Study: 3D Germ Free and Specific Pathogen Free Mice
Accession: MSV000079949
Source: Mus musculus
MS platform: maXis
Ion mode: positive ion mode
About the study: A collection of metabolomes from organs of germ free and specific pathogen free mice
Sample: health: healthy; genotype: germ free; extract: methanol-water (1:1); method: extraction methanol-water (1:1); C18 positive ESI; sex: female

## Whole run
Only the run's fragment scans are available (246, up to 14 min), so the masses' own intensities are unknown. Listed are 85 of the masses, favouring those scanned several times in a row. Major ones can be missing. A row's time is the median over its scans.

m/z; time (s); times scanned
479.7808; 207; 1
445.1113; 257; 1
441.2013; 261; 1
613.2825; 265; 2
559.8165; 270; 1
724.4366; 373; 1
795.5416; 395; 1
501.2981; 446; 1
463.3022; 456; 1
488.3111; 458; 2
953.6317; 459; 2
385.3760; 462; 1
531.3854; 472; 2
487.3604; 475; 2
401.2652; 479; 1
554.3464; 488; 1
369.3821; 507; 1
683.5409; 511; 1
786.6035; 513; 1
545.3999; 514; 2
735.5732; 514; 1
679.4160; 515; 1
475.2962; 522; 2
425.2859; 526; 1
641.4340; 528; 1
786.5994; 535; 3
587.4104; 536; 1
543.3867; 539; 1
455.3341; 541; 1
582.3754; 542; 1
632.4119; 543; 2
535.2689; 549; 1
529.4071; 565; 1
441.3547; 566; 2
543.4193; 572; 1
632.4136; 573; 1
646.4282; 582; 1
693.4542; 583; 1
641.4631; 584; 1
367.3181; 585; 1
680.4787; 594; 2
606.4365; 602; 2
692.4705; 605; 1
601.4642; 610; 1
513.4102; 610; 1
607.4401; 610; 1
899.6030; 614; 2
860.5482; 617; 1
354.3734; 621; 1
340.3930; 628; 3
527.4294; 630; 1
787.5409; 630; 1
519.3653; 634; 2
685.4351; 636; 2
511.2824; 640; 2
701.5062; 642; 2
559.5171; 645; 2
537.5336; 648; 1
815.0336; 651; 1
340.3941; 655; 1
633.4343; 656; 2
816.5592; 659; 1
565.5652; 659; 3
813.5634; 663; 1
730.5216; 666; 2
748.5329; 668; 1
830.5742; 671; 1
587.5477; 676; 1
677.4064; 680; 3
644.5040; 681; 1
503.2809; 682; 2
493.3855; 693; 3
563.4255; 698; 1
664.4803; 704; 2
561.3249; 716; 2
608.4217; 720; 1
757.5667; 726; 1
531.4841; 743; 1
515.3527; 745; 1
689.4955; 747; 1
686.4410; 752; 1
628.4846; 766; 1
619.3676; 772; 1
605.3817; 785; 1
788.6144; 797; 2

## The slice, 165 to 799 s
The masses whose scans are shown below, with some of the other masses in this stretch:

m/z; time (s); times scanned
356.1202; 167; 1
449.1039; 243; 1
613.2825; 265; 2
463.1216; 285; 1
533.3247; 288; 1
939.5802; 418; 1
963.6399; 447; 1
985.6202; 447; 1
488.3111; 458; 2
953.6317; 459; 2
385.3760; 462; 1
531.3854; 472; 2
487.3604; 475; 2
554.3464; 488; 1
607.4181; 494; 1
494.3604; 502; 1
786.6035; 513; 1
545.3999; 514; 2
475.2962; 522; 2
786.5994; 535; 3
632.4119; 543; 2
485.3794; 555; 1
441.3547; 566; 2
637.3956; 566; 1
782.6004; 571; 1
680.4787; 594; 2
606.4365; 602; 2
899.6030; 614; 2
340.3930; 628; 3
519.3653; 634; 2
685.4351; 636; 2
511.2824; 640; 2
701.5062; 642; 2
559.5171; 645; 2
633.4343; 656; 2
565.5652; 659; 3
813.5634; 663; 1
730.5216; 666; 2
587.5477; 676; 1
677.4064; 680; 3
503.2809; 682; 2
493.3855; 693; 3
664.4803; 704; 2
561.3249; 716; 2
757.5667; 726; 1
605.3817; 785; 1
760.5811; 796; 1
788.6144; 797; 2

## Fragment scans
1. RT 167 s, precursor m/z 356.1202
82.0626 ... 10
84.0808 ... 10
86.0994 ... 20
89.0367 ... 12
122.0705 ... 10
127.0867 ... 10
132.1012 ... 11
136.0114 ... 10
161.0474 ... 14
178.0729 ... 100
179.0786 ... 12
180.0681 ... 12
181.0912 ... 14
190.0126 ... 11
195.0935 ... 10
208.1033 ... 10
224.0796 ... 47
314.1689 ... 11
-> Likely formula C13H17N5O7 ([M+H]+, ion C13H18N5O7+). Confidence 0.75.
Chance of each structure for C13H17N5O7 [M+H]+:
0.40 CC(Nc1nc(O)c2ncn(C3OC(CO)C(O)C3O)c2n1)C(=O)O
0.08 Asperopterin A, Cn1c(=O)c(COC2OC(CO)C(O)C2O)nc2c(O)nc(=N)[nH]c21
0.52 not listed
Peak assignments:
224.0796 = C10H12N2O4+•
208.1033 = C5H14N5O4+
180.0681 = C12H8N2+•
178.0729 = C7H8N5O+
161.0474 = C9H7NO2+•
132.1012 = C6H14NO2+
127.0867 = C6H11N2O+
122.0705 = C6H8N3+
84.0808 = C5H10N+

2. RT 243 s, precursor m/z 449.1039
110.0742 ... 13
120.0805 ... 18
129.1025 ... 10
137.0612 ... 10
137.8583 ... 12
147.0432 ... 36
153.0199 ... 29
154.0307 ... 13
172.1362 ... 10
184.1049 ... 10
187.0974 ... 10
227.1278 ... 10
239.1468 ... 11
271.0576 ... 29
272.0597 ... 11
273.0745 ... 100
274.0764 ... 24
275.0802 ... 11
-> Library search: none. Formula: undetermined. By mass alone: 129.1025 C6H13N2O+, 120.0805 C8H10N+. Often a marker: 120.0805 (phenylalanine immonium); isomers are possible.

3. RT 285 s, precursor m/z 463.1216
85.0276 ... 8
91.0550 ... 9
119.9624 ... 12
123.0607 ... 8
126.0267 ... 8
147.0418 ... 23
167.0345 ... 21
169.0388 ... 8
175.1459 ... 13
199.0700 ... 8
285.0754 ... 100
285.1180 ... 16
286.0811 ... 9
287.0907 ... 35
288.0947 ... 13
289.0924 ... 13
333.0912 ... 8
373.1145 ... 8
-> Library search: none. Formula: undetermined. Neutral losses: C6H8O6 to 287.0907. By mass alone: 91.0550 C7H7+, 85.0276 C4H5O2+.

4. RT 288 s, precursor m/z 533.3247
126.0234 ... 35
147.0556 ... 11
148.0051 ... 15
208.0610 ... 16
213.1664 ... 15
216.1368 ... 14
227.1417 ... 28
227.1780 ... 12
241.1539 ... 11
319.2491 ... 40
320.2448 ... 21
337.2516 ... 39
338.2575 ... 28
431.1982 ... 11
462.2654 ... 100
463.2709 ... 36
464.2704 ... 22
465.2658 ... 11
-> Taurocholic acid, CC(CCC(=O)NCCS(=O)(=O)O)C1CCC2C3C(O)CC4CC(O)CCC4(C)C3CC(O)C12C or a close isomer (C26H45NO7S, [M+NH4]+). Confidence 0.93. Class: Steroids and steroid derivatives.
Chance of each structure for C26H45NO7S [M+NH4]+:
0.44 Taurocholic acid, CC(CCC(=O)NCCS(=O)(=O)O)C1CCC2C3C(O)CC4CC(O)CCC4(C)C3CC(O)C12C
0.14 CC(CCC(=O)NCCS(=O)(=O)O)C1CCC2C3(O)CCC4CC(O)CCC4(C)C3CC(O)C12C
0.04 CC(CCC(=O)NCCS(=O)(=O)O)C1C(O)CC2C3C(O)CC4CC(O)CCC4(C)C3CCC21C
0.04 CC1CC(O)CC2CC(O)C3C(CC(O)C4(C)C(C(C)CCC(=O)NCCS(=O)(=O)O)CCC34)C12
0.34 not listed
Peak assignments:
462.2654 = C26H40NO4S+
431.1982 = C20H33NO7S+•
338.2575 = C19H34N2O3+•
320.2448 = C16H34NO5+
319.2491 = C17H35O5+
241.1539 = C12H21N2O3+
227.1780 = C17H23+
227.1417 = C16H19O+
213.1664 = C13H25S+
208.0610 = C10H10NO4+
147.0556 = C8H7N2O+

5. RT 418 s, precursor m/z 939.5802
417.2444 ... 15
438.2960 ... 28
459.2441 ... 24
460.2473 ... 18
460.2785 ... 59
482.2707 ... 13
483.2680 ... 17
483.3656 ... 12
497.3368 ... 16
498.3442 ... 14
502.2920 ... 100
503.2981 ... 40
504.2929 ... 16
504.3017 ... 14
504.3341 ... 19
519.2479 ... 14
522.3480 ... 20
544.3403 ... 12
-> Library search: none. Formula: undetermined.

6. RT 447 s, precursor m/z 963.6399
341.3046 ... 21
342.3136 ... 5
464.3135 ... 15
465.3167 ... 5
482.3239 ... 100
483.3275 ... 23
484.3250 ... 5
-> The ion is C46H97N2O14P2+. Confidence 0.95. Class: Glycerophospholipids.
Peak assignments:
341.3046 = C21H41O3+

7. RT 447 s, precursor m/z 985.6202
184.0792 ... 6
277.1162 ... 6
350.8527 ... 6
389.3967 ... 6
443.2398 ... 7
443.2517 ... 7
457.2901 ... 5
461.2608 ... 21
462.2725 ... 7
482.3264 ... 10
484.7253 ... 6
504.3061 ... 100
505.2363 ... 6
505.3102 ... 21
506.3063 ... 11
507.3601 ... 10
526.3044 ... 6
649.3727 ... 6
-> A weak lead: LPE 18:0, C23H48NO7P, [2M+Na]+. This ion alone may not settle the call. Confidence 0.57.

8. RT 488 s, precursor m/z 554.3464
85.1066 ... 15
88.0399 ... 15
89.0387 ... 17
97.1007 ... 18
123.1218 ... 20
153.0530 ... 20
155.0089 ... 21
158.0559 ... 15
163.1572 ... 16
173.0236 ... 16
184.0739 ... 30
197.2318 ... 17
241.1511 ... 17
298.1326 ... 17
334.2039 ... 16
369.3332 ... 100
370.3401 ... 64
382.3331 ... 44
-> Tentative composition C26H53NO9P+. This scan alone may not settle the call.

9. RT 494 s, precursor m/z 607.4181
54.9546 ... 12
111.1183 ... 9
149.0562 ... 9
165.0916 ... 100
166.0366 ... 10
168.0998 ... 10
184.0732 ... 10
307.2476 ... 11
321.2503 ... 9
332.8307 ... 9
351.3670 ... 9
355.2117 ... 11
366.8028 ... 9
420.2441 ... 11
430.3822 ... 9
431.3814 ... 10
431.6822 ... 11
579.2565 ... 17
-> Tentative composition C35H59O8+. Confidence 0.89. Class: Prenol lipids.
Peak assignments:
355.2117 = C19H31O6+
307.2476 = C16H35O5+
165.0916 = C10H13O2+

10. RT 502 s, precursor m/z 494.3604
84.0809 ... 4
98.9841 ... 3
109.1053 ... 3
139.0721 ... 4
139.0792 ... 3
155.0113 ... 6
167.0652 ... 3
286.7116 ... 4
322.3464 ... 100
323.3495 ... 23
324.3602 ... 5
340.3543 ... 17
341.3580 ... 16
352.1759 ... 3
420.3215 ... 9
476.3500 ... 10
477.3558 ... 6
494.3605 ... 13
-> Lipid LPE O-20:1 (C25H52NO6P, [M+H]+); chains and positions are not fixed. Confidence 0.93.
Peak assignments:
494.3605 = precursor
476.3500 = C25H51NO5P+
420.3215 = C22H47NO4P+
322.3464 = C22H44N+
155.0113 = C3H8O5P+

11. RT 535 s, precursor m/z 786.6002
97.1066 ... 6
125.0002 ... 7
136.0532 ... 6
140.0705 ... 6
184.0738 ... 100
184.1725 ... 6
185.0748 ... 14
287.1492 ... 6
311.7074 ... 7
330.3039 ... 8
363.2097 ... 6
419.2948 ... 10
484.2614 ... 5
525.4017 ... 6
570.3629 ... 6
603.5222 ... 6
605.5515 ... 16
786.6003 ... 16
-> Fragments are those of a phosphatidylcholine. Mass fits PC 36:2, C44H84NO8P, as [M+H]+.
Peak assignments:
786.6003 = precursor
605.5515 = C39H73O4+
419.2948 = C29H39O2+
184.0738 = C5H15NO4P+
140.0705 = C7H10NO2+
125.0002 = C2H6O4P+

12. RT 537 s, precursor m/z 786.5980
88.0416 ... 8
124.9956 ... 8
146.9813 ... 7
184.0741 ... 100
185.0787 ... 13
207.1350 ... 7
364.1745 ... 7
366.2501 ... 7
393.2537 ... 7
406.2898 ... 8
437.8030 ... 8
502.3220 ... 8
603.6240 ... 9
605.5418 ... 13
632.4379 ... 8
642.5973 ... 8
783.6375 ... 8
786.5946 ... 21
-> The ion is C44H85NO8P+. Confidence 1.00. Class: Glycerophospholipids.
Peak assignments:
786.5946 = precursor
642.5973 = C39H81NO3P+
393.2537 = C23H38O3P+
184.0741 = C5H15NO4P+

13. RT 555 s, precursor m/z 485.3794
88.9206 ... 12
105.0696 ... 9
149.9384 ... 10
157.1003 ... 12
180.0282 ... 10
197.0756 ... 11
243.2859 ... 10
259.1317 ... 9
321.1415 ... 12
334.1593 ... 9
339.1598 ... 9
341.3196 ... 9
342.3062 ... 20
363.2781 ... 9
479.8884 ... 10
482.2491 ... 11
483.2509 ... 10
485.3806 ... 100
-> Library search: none. Formula: undetermined. By mass alone: 157.1003 C12H13+, 105.0696 C8H9+.

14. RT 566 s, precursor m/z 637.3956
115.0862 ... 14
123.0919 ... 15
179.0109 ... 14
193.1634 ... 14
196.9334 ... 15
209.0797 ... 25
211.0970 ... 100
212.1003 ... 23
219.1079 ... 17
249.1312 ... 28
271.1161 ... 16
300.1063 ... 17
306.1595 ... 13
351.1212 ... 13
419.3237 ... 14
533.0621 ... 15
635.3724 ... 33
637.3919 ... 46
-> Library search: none. Formula: undetermined. By mass alone: 123.0919 C7H11N2+, 115.0862 C5H11N2O+.

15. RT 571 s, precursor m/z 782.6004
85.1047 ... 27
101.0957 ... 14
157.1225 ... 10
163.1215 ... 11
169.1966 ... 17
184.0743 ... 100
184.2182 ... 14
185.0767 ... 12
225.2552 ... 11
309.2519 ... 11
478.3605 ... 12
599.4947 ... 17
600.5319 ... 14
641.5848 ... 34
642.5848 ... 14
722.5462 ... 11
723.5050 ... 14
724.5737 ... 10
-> The ion is best explained as C45H85NO7P+.
Peak assignments:
724.5737 = C43H81O6P+•
722.5462 = C42H77NO6P+
642.5848 = C42H76NO3+
641.5848 = C43H77O3+
184.0743 = C5H15NO4P+
157.1225 = C9H17O2+
101.0957 = C6H13O+

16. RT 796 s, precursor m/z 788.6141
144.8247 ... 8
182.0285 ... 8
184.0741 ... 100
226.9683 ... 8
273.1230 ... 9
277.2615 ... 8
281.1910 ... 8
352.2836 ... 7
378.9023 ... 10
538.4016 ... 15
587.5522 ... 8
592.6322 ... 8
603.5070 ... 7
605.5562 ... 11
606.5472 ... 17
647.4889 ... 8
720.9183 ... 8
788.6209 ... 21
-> [M+H]+ of PC 36:1, C44H86NO8P (rule-based lipid annotation).
Peak assignments:
788.6209 = precursor
606.5472 = C38H72NO4+
605.5562 = C42H71NO+•
352.2836 = C21H38NO3+
281.1910 = C20H25O+
184.0741 = C5H15NO4P+

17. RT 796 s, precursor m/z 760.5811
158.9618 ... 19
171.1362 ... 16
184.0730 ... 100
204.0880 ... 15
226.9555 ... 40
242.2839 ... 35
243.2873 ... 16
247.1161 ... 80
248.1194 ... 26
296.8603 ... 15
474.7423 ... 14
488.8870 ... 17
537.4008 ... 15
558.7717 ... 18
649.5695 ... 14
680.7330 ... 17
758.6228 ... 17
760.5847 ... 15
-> [M+H]+ of PC 34:1, C42H82NO8P (rule-based lipid annotation).
Peak assignments:
760.5847 = precursor
649.5695 = C41H78O3P+
242.2839 = C16H36N+
184.0730 = C5H15NO4P+

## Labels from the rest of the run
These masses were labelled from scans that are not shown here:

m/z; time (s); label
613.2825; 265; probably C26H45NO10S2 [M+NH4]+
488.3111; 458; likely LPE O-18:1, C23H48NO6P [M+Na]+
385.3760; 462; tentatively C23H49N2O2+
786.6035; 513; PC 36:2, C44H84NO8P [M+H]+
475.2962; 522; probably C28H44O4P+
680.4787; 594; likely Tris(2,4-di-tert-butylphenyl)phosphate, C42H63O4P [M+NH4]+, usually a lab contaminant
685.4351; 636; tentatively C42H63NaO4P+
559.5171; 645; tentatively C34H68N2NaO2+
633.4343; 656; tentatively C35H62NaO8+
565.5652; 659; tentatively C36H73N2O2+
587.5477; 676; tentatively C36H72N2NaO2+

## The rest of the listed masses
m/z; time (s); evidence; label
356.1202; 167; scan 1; probably C13H17N5O7 [M+H]+
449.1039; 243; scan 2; unknown
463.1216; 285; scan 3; unknown
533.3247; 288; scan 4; Taurocholic acid or an isomer, C26H45NO7S [M+NH4]+
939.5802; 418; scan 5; unknown
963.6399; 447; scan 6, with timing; probably [2M+H]+ of the molecule that gives 985.6202 (tentatively LPE 18:0)
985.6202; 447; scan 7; tentatively LPE 18:0, C23H48NO7P [2M+Na]+
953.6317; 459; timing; probably [2M+Na]+ of the molecule that gives 488.3111 (likely LPE O-18:1)
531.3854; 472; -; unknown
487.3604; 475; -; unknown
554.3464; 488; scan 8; tentatively C26H53NO9P+
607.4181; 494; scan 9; tentatively C35H59O8+
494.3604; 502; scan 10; LPE O-20:1, C25H52NO6P [M+H]+
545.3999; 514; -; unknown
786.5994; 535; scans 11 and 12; PC 36:2, C44H84NO8P [M+H]+
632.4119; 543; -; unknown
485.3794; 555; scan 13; unknown
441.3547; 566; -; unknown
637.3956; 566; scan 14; unknown
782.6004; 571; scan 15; C45H85NO7P+
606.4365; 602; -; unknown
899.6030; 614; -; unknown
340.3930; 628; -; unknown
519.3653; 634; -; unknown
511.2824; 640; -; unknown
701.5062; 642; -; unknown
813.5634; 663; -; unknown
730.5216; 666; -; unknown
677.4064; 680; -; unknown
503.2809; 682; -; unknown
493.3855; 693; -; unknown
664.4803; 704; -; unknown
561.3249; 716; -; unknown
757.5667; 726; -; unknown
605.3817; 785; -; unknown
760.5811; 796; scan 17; PC 34:1, C42H82NO8P [M+H]+
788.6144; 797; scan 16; PC 36:1, C44H86NO8P [M+H]+

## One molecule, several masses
- At 447 s, 2 masses probably come from one molecule, tentatively LPE 18:0 (C23H48NO7P): 985.6202 [2M+Na]+ and 963.6399 [2M+H]+.
- At 458 s, 2 masses probably come from one molecule, likely LPE O-18:1 (C23H48NO6P): 488.3111 [M+Na]+ and 953.6317 [2M+Na]+.